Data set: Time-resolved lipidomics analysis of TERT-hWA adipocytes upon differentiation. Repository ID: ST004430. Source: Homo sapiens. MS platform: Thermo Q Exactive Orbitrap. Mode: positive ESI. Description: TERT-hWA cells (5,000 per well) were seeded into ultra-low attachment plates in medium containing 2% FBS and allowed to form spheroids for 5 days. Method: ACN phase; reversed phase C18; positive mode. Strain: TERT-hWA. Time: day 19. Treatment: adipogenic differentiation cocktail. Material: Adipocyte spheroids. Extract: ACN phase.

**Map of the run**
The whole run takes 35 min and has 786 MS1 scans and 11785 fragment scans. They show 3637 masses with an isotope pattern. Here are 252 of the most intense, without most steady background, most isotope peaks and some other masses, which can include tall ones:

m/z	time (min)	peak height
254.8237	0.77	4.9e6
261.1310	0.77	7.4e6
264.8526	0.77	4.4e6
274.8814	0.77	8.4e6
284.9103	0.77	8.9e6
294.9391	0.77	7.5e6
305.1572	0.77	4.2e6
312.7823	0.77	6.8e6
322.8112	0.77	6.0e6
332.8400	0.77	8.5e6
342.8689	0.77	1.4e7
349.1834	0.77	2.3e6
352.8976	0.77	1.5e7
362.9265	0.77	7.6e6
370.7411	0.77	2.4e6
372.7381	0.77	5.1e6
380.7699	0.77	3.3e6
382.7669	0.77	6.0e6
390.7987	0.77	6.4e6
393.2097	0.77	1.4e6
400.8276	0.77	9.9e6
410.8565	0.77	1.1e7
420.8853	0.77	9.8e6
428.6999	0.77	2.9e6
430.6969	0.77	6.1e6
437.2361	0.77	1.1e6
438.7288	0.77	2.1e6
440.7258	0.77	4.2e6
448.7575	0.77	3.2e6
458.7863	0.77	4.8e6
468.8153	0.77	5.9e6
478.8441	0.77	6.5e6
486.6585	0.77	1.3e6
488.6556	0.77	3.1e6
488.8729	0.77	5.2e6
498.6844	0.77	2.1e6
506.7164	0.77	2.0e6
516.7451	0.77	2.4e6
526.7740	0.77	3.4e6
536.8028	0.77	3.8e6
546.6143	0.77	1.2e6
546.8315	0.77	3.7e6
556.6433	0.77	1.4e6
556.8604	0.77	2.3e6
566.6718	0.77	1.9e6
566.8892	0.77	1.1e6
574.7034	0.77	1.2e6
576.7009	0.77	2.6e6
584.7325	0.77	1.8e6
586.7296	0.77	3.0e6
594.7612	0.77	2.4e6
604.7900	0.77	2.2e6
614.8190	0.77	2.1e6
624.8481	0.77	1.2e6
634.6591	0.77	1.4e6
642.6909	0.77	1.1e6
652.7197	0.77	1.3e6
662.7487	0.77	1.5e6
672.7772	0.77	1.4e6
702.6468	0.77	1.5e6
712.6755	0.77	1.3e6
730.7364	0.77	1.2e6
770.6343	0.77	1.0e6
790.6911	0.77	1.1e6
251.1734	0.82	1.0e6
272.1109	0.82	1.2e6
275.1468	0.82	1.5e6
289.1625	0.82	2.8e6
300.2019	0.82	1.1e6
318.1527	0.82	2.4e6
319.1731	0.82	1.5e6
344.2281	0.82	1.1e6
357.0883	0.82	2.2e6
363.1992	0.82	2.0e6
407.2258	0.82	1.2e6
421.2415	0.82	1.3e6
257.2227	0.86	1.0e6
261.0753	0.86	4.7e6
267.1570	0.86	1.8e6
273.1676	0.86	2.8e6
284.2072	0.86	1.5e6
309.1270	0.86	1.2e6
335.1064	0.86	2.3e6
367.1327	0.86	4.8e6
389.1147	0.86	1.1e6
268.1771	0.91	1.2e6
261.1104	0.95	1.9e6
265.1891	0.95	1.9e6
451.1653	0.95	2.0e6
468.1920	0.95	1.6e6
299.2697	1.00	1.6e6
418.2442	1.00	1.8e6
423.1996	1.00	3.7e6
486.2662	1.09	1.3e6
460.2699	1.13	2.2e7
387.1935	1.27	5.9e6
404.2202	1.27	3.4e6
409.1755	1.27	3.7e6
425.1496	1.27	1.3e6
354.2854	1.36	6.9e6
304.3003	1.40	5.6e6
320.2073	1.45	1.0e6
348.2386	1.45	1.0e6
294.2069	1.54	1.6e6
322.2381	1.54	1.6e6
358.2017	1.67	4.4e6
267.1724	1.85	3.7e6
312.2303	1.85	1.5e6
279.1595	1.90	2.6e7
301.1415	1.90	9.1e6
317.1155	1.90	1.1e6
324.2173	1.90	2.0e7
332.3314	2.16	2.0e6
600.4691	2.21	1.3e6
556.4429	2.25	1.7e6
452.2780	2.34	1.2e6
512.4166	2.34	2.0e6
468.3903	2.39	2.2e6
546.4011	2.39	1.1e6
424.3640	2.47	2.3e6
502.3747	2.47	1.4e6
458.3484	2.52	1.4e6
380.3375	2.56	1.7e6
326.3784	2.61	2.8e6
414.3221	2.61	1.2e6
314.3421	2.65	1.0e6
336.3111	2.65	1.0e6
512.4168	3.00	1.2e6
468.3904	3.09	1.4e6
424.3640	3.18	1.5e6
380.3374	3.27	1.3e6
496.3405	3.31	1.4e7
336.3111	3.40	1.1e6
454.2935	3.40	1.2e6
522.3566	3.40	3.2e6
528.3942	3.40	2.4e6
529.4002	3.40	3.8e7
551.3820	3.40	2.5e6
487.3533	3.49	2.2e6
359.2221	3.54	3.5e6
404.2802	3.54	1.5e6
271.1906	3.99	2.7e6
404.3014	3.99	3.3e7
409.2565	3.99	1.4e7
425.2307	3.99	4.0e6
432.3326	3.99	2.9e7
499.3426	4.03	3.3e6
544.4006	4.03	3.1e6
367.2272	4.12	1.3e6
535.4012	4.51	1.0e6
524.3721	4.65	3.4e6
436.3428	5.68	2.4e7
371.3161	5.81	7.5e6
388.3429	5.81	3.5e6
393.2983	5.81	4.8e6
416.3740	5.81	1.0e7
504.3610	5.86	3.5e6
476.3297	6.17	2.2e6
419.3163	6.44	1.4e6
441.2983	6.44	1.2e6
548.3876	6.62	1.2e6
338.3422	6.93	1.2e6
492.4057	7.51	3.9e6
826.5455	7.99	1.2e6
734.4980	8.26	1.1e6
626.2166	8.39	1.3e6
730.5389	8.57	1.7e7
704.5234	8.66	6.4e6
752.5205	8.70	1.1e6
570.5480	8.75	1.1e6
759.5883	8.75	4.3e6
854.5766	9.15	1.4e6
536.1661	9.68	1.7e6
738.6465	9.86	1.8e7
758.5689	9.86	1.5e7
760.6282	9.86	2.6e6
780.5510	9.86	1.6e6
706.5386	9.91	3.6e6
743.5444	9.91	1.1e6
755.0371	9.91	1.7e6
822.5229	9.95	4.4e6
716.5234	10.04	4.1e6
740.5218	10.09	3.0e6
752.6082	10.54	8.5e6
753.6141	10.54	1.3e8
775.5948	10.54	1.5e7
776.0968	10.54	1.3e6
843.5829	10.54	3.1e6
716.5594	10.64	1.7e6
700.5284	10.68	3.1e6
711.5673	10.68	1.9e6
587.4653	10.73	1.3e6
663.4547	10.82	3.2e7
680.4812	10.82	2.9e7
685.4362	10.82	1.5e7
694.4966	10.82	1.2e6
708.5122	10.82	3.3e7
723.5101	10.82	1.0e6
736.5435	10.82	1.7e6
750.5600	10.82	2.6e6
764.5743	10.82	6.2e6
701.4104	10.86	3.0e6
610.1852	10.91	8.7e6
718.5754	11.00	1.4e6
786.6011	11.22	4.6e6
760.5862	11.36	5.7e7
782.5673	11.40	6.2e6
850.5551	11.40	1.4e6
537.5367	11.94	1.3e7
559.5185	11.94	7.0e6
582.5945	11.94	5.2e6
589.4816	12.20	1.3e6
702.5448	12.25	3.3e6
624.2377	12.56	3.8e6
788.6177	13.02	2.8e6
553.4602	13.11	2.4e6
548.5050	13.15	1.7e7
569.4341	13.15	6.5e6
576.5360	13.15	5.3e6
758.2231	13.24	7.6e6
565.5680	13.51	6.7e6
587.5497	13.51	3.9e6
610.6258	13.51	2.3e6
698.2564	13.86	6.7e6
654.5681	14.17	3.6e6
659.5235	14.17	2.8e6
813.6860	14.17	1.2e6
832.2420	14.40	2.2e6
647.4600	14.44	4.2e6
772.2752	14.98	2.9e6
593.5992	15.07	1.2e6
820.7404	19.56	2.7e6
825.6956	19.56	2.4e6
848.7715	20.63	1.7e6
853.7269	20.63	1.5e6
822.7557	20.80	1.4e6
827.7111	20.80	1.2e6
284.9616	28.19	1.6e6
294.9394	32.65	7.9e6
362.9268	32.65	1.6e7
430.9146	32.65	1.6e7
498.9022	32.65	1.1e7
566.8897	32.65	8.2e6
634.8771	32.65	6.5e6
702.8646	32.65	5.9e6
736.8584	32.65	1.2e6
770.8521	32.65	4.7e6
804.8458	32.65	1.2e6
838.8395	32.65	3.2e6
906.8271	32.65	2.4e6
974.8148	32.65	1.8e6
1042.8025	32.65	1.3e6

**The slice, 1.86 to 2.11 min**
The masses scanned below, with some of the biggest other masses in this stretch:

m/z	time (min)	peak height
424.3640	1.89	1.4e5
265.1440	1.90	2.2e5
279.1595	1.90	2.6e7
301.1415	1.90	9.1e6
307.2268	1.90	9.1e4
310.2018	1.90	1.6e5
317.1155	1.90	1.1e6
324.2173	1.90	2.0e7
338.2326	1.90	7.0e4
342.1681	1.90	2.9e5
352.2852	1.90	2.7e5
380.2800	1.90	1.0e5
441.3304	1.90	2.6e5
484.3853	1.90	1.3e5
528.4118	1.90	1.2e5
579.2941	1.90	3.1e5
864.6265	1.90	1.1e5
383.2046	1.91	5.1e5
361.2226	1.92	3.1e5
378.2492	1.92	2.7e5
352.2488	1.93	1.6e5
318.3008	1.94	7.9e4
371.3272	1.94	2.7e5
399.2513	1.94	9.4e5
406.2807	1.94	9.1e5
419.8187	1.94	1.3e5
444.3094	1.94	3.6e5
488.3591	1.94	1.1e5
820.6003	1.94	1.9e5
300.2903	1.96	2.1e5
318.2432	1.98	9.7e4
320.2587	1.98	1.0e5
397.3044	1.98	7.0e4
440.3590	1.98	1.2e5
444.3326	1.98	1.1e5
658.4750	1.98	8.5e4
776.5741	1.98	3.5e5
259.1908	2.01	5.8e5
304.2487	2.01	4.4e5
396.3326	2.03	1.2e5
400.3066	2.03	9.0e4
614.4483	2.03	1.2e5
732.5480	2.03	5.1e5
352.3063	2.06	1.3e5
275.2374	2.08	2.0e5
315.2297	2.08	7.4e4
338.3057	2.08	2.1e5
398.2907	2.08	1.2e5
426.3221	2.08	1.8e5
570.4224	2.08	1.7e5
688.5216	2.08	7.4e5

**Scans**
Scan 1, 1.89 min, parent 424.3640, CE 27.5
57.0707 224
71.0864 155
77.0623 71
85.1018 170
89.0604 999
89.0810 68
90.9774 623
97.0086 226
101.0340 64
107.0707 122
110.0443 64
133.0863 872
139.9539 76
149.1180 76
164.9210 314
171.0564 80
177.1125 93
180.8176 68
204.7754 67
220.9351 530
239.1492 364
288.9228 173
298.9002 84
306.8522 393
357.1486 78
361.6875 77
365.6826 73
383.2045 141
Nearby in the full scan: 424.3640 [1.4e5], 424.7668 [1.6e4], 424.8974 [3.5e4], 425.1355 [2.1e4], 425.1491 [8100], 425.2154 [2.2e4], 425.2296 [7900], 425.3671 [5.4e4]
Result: [M+NH4]+ of C22H46O6; a weak lead is Laureth-5, CCCCCCCCCCCCOCCOCCOCCOCCOCCO or something close to it. (p = 0.58).
Annotated peaks: m/z 57.0707 C4H9+; m/z 71.0864 C5H11+; m/z 85.1018 C6H13+; m/z 107.0707 C4H11O3+; m/z 149.1180 C7H17O3+; m/z 239.1492 C10H23O6+

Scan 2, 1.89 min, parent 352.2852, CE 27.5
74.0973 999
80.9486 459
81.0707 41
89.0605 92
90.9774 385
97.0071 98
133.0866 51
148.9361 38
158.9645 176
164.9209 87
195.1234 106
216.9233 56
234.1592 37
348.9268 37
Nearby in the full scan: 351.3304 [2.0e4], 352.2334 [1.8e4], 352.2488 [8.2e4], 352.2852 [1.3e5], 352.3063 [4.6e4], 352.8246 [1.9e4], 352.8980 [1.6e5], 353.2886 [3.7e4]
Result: Ion formula probably C21H38NO3+. This spectrum alone may not be enough to confirm it. Much of the strong signal is not assigned to this ion. The spectrum may be mixed.

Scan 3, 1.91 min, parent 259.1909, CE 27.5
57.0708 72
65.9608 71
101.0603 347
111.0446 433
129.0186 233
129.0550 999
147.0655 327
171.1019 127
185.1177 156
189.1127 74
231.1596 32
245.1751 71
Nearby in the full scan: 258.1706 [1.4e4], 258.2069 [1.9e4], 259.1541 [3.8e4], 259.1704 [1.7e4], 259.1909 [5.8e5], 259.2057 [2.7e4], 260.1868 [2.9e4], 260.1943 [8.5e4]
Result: Likely formula C14H26O4 ([M+H]+, ion C14H27O4+). (p = 1.00).
Annotated peaks: m/z 57.0708 C4H9+; m/z 101.0603 C5H9O2+; m/z 111.0446 C6H7O2+; m/z 129.0550 C6H9O3+; m/z 147.0655 C6H11O4+; m/z 171.1019 C9H15O3+; m/z 185.1177 C10H17O3+; m/z 189.1127 C9H17O4+; m/z 245.1751 C13H25O4+

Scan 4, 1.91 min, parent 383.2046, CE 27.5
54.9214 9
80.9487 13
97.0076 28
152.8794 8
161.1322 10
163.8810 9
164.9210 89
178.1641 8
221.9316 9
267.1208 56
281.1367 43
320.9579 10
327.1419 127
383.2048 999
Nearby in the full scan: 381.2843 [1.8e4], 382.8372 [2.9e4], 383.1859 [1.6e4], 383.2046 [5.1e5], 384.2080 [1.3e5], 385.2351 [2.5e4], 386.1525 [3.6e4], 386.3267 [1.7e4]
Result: [M+Na]+ of C18H32O7; best candidate, uncertain: Tributyl citrate, CCCCOC(=O)CC(O)(CC(=O)OCCCC)C(=O)OCCCC. (p = 0.63). Class: Carboxylic acids and derivatives. A better scan would help confirm this.
Annotated peaks: m/z 161.1322 C12H17+; m/z 267.1208 C12H20NaO5+; m/z 281.1367 C13H22NaO5+; m/z 327.1419 C14H24NaO7+; m/z 383.2048 precursor
Structure candidates for C18H32O7 [M+Na]+, most likely first: Tributyl citrate, CCCCOC(=O)CC(O)(CC(=O)OCCCC)C(=O)OCCCC, p=0.63; tris(2-methylpropyl) 2-hydroxypropane-1,2,3-tricarboxylate, CC(C)COC(=O)CC(O)(CC(=O)OCC(C)C)C(=O)OCC(C)C, p=0.13; dibutyl 2-(1-butylperoxyethenyl)-2-hydroxybutanedioate, C=C(OOCCCC)C(O)(CC(=O)OCCCC)C(=O)OCCCC, p=0.04; something else, p=0.20

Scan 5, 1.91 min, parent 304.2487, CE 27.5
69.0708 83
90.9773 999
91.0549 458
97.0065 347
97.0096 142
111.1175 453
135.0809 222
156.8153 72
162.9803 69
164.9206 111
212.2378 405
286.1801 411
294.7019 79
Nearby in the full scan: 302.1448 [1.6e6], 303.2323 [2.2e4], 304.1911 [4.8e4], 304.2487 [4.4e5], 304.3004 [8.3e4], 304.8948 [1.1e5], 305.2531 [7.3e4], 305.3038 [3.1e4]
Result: Ion formula C16H34NO4+; adduct and structure open. A better scan would help confirm this.

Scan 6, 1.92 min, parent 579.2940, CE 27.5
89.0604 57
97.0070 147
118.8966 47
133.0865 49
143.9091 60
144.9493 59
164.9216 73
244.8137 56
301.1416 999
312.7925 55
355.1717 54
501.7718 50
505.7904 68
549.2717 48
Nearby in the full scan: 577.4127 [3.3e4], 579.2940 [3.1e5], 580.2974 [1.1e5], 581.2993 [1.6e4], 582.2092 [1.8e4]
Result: Ion formula probably C32H44NaO8+. (p = 0.73).
Annotated peaks: m/z 301.1416 C16H22NaO4+

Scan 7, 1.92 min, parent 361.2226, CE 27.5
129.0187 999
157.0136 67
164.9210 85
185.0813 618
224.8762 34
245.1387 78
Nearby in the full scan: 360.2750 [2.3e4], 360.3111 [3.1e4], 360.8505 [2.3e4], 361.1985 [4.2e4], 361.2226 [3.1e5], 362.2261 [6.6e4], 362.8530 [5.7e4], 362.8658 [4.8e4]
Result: [M+H]+ of C18H32O7, probably Tributyl citrate, CCCCOC(=O)CC(O)(CC(=O)OCCCC)C(=O)OCCCC. (p = 0.83). Class: Carboxylic acids and derivatives.
Annotated peaks: m/z 129.0187 C5H5O4+; m/z 157.0136 C6H5O5+; m/z 185.0813 C9H13O4+; m/z 245.1387 C12H21O5+ from *C(O)(CC(=O)OCCCC)C(=O)OCCCC
Structure candidates for C18H32O7 [M+H]+, most likely first: Tributyl citrate, CCCCOC(=O)CC(O)(CC(=O)OCCCC)C(=O)OCCCC, p=0.83; tris(2-methylpropyl) 2-hydroxypropane-1,2,3-tricarboxylate, CC(C)COC(=O)CC(O)(CC(=O)OCC(C)C)C(=O)OCC(C)C, p=0.05; something else, p=0.12

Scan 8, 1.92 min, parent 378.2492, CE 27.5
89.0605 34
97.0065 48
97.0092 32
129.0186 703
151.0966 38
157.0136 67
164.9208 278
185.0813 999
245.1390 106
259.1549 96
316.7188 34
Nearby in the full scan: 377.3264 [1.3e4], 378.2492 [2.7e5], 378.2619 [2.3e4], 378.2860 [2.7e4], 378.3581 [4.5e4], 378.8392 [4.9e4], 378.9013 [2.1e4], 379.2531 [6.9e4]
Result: [M+NH4]+ of C18H32O7, probably Tributyl citrate, CCCCOC(=O)CC(O)(CC(=O)OCCCC)C(=O)OCCCC. (p = 0.72). Class: Carboxylic acids and derivatives.
Annotated peaks: m/z 129.0186 C5H5O4+; m/z 157.0136 C6H5O5+; m/z 185.0813 C9H13O4+; m/z 245.1390 C12H21O5+ from *C(O)(CC(=O)OCCCC)C(=O)OCCCC; m/z 259.1549 C13H23O5+
Structure candidates for C18H32O7 [M+NH4]+, most likely first: Tributyl citrate, CCCCOC(=O)CC(O)(CC(=O)OCCCC)C(=O)OCCCC, p=0.72; tris(2-methylpropyl) 2-hydroxypropane-1,2,3-tricarboxylate, CC(C)COC(=O)CC(O)(CC(=O)OCC(C)C)C(=O)OCC(C)C, p=0.05; dibutyl 2-(1-butylperoxyethenyl)-2-hydroxybutanedioate, C=C(OOCCCC)C(O)(CC(=O)OCCCC)C(=O)OCCCC, p=0.03; something else, p=0.20

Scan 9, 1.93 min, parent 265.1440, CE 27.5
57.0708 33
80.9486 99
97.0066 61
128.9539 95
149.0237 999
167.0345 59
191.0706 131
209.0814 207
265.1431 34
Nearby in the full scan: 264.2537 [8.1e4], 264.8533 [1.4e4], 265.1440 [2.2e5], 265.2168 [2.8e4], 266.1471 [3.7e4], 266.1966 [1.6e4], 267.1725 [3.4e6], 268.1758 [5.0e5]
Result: Likely formula C15H20O4 ([M+H]+, ion C15H21O4+). (p = 0.98). Class: Benzene and substituted derivatives.
Annotated peaks: m/z 149.0237 C8H5O3+; m/z 167.0345 C8H7O4+; m/z 191.0706 C11H11O3+; m/z 209.0814 C11H13O4+; m/z 265.1431 precursor

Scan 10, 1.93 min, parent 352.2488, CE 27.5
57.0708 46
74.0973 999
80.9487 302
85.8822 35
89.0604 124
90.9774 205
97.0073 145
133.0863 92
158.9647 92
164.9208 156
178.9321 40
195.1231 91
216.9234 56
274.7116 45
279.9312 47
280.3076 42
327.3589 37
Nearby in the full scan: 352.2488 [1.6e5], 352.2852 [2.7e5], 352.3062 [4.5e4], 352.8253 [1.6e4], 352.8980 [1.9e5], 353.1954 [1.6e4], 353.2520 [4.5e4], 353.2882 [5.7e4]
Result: Ion formula probably C20H34NO4+. (p = 0.79) The spectrum may be mixed.
Annotated peaks: m/z 57.0708 C4H9+; m/z 74.0973 C4H12N+

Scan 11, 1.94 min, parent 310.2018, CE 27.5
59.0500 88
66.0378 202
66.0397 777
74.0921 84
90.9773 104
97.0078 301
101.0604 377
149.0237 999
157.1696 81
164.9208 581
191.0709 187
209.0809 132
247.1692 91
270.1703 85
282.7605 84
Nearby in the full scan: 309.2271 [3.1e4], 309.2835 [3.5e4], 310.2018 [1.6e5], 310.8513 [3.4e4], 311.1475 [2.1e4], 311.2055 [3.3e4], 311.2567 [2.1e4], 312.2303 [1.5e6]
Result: Ion formula probably C17H28NO4+. Much of the strong signal is not assigned to this ion.

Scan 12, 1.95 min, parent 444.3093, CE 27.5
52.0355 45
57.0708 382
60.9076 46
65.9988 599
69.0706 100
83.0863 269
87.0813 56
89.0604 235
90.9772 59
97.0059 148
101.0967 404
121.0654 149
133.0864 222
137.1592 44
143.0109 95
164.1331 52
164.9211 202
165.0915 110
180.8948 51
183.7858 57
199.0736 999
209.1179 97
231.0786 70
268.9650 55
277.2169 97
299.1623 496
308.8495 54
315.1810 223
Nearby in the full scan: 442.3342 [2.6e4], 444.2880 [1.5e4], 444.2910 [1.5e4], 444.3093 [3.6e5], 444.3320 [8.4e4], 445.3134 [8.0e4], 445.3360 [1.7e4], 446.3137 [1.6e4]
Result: Ion formula probably C20H47NO7P+. A better scan would help confirm this. (p = 0.86).
Annotated peaks: m/z 57.0708 C4H9+; m/z 69.0706 C5H9+; m/z 83.0863 C6H11+; m/z 87.0813 C5H11O+; m/z 89.0604 C4H9O2+; m/z 97.0059 CH6O3P+; m/z 101.0967 C6H13O+; m/z 121.0654 C8H9O+; m/z 133.0864 C6H13O3+; m/z 143.0109 C2H8O5P+; m/z 165.0915 C10H13O2+; m/z 199.0736 C6H16O5P+; m/z 209.1179 C12H17O3+; m/z 231.0786 C10H16O4P+; m/z 277.2169 C18H29O2+; m/z 299.1623 C12H28O6P+

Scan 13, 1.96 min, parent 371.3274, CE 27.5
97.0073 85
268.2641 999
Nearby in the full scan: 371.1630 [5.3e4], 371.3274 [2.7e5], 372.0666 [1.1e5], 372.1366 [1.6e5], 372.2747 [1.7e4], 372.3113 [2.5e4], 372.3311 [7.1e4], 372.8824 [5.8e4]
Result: Ion formula C21H43N2O3+; adduct and structure open. (p = 0.97).
Annotated peaks: m/z 268.2641 C17H34NO+

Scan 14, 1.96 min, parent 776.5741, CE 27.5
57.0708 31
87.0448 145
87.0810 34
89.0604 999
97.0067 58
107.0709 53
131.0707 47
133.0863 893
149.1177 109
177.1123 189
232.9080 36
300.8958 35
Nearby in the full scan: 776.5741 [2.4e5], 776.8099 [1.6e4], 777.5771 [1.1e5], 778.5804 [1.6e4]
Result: Ion formula probably C38H82NO14+. (p = 0.50). Class: Organooxygen compounds.
Annotated peaks: m/z 87.0448 C4H7O2+; m/z 89.0604 C4H9O2+; m/z 107.0709 C4H11O3+; m/z 131.0707 C6H11O3+; m/z 133.0863 C6H13O3+; m/z 149.1177 C7H17O3+; m/z 177.1123 C8H17O4+
Structure candidates for C38H78O14 [M+NH4]+, most likely first: CCCCCCCCCCCCOCCOCCOCCOCCOCCOCCOCCOCCOCCOCCOCCOCCOCCO, p=0.42; something else, p=0.58

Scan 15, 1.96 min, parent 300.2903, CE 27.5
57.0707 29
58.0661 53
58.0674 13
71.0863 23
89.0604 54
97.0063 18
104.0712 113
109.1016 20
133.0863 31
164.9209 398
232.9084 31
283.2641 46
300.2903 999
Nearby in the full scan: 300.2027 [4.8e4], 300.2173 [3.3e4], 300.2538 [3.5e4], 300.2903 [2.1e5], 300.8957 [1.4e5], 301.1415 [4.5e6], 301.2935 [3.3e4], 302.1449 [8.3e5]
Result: Ion formula probably C18H38NO2+.

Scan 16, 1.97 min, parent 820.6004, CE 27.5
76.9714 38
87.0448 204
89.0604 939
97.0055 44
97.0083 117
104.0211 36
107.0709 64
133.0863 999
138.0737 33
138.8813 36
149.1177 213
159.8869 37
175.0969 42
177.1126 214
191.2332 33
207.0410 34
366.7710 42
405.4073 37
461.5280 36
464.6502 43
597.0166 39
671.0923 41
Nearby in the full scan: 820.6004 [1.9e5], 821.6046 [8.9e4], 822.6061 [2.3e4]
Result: Ion formula probably C40H86NO15+. (p = 0.67).
Annotated peaks: m/z 87.0448 C4H7O2+; m/z 89.0604 C4H9O2+; m/z 107.0709 C4H11O3+; m/z 133.0863 C6H13O3+; m/z 149.1177 C7H17O3+; m/z 175.0969 C8H15O4+; m/z 177.1126 C8H17O4+
Structure candidates for C40H82O15 [M+NH4]+, most likely first: CCCCCCCCCCCCOCCOCCOCCOCCOCCOCCOCCOCCOCCOCCOCCOCCOCCOCCO, p=0.50; something else, p=0.50

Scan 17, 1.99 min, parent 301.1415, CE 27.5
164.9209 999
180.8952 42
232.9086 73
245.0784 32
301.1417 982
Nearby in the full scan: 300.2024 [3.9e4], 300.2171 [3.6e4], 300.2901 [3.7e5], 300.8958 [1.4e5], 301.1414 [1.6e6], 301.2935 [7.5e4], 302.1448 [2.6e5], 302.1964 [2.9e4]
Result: Ion formula C16H22NaO4+; adduct and structure open. This ion alone may not settle the call.

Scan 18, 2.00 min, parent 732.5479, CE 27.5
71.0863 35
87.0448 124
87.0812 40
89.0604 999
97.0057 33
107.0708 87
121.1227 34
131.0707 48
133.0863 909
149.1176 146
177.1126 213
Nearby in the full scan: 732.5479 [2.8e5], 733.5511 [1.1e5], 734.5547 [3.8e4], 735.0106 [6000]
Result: [M+NH4]+ of C36H74O13; a weak lead is CCCCCCCCCCCCOCCOCCOCCOCCOCCOCCOCCOCCOCCOCCOCCOCCO or something close to it. (p = 0.50). Class: Organooxygen compounds.
Annotated peaks: m/z 87.0448 C4H7O2+; m/z 89.0604 C4H9O2+; m/z 107.0708 C4H11O3+; m/z 131.0707 C6H11O3+; m/z 133.0863 C6H13O3+; m/z 149.1176 C7H17O3+; m/z 177.1126 C8H17O4+

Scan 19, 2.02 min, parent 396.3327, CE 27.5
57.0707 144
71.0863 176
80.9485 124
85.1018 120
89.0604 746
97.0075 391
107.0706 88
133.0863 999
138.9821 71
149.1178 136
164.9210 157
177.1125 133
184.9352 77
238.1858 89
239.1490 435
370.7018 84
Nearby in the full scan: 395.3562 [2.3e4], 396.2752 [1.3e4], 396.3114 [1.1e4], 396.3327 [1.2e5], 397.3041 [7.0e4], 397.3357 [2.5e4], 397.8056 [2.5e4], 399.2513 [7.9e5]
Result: Likely formula C20H42O6 ([M+NH4]+, ion C20H46NO6+). (p = 0.90).
Annotated peaks: m/z 57.0707 C4H9+; m/z 71.0863 C5H11+; m/z 85.1018 C6H13+; m/z 89.0604 C4H9O2+; m/z 107.0706 C4H11O3+; m/z 133.0863 C6H13O3+; m/z 149.1178 C7H17O3+; m/z 177.1125 C8H17O4+; m/z 239.1490 C10H23O6+
Structure candidates for C20H42O6 [M+NH4]+, most likely first: 2-[2-[2-[2-(2-decoxyethoxy)ethoxy]ethoxy]ethoxy]ethanol, CCCCCCCCCCOCCOCCOCCOCCOCCO, p=0.14; CCCCCCCCC(C)OCCOCCOCCOCCOCCO, p=0.13; CCCCCCC(C)CCOCCOCCOCCOCCOCCO, p=0.04; CCCCCCCC(CC)OCCOCCOCCOCCOCCO, p=0.03; something else, p=0.66

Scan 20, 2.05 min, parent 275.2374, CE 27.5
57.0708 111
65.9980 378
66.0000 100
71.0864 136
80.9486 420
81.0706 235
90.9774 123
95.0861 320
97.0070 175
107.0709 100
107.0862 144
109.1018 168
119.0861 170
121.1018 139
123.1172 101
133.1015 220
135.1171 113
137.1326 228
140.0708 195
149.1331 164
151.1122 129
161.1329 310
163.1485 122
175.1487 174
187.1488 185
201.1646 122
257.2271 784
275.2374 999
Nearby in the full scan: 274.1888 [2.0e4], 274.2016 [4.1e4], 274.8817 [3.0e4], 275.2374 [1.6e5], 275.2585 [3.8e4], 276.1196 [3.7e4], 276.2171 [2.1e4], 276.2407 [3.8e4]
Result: Ion formula C19H31O+; adduct and structure open. (p = 0.99).
Annotated peaks: m/z 57.0708 C4H9+; m/z 71.0864 C5H11+; m/z 81.0706 C6H9+; m/z 95.0861 C7H11+; m/z 107.0862 C8H11+; m/z 109.1018 C8H13+; m/z 119.0861 C9H11+; m/z 121.1018 C9H13+; m/z 123.1172 C9H15+; m/z 133.1015 C10H13+; m/z 135.1171 C10H15+; m/z 137.1326 C10H17+; m/z 149.1331 C11H17+; m/z 151.1122 C10H15O+; m/z 161.1329 C12H17+; m/z 163.1485 C12H19+; m/z 175.1487 C13H19+; m/z 187.1488 C14H19+; m/z 201.1646 C15H21+; m/z 257.2271 C19H29+; m/z 275.2374 precursor

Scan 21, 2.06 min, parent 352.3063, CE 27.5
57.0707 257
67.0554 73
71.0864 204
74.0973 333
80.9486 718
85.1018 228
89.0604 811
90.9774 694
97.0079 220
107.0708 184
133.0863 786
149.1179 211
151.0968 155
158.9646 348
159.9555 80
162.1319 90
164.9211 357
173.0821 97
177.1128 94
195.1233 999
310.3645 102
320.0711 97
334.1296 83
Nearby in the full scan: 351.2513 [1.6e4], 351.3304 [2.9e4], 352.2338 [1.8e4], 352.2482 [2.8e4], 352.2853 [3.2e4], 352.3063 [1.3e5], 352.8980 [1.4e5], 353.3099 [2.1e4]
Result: Ion formula C18H42NO5+; adduct and structure open. (p = 0.97).
Annotated peaks: m/z 57.0707 C4H9+; m/z 67.0554 C5H7+; m/z 71.0864 C5H11+; m/z 85.1018 C6H13+; m/z 107.0708 C4H11O3+; m/z 149.1179 C7H17O3+; m/z 151.0968 C6H15O4+; m/z 195.1233 C8H19O5+

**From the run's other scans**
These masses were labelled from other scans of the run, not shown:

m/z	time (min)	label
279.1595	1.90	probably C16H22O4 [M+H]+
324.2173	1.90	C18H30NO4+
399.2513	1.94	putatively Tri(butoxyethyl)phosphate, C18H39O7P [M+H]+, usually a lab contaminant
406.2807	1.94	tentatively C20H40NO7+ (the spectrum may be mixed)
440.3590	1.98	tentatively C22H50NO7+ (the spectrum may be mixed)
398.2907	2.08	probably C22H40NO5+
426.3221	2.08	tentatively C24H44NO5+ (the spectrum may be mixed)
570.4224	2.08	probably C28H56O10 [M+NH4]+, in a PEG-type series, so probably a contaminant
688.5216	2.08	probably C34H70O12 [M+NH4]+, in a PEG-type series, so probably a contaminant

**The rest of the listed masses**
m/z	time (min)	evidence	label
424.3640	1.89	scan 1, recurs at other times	tentatively Laureth-5 or an isomer, C22H46O6 [M+NH4]+, usually a lab contaminant (perhaps background, or a peak's tail)
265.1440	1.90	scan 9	probably C15H20O4 [M+H]+
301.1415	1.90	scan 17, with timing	probably [M+Na]+ of the molecule that gives 279.1595 (C16H22O4)
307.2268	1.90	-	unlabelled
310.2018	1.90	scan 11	tentatively C17H28NO4+ (the spectrum may be mixed)
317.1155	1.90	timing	probably [M+K]+ of the molecule that gives 279.1595 (C16H22O4)
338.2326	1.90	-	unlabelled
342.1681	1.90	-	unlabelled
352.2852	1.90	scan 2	tentatively C21H38NO3+ (the spectrum may be mixed)
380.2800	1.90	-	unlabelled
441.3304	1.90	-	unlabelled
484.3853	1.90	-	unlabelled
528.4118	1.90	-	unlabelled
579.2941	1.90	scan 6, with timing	probably [2M+Na]+ of the molecule that gives 279.1595 (C16H22O4)
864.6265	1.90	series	likely an ethoxylated polymer, in a series 44.026 Da apart in neutral mass
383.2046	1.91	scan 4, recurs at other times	tentatively Tributyl citrate, C18H32O7 [M+Na]+, usually a lab contaminant (perhaps background, or a peak's tail)
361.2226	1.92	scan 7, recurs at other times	likely Tributyl citrate, C18H32O7 [M+H]+, usually a lab contaminant (perhaps background, or a peak's tail)
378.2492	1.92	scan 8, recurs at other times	likely Tributyl citrate, C18H32O7 [M+NH4]+, usually a lab contaminant (perhaps background, or a peak's tail)
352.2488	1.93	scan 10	tentatively C20H34NO4+ (the spectrum may be mixed)
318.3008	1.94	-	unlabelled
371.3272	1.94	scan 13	C21H43N2O3+
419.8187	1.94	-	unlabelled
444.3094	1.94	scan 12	tentatively C20H47NO7P+
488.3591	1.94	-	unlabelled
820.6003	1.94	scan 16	tentatively C40H86NO15+, in a PEG-type series, so probably a contaminant
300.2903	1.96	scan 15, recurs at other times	tentatively C18H38NO2+ (perhaps background, or a peak's tail)
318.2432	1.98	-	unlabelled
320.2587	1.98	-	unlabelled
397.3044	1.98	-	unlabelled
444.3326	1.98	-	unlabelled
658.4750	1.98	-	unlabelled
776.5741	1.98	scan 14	tentatively C38H82NO14+, in a PEG-type series, so probably a contaminant
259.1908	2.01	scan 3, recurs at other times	probably C14H26O4 [M+H]+ (perhaps background, or a peak's tail)
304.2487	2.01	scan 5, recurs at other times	probably C16H34NO4+ (perhaps background, or a peak's tail)
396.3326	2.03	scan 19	probably C20H42O6 [M+NH4]+
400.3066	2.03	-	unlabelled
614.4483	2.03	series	likely an ethoxylated polymer, in a series 44.026 Da apart in neutral mass
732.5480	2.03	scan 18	tentatively CCCCCCCCCCCCOCCOCCOCCOCCOCCOCCOCCOCCOCCOCCOCCOCCO or an isomer, C36H74O13 [M+NH4]+, usually a lab contaminant
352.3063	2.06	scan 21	C18H42NO5+
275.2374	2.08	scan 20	C19H31O+
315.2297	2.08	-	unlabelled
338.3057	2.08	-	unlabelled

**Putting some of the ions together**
- At 1.90 min, 4 masses probably come from one molecule, C16H22O4: 279.1595 [M+H]+, 301.1415 [M+Na]+, 317.1155 [M+K]+ and 579.2941 [2M+Na]+.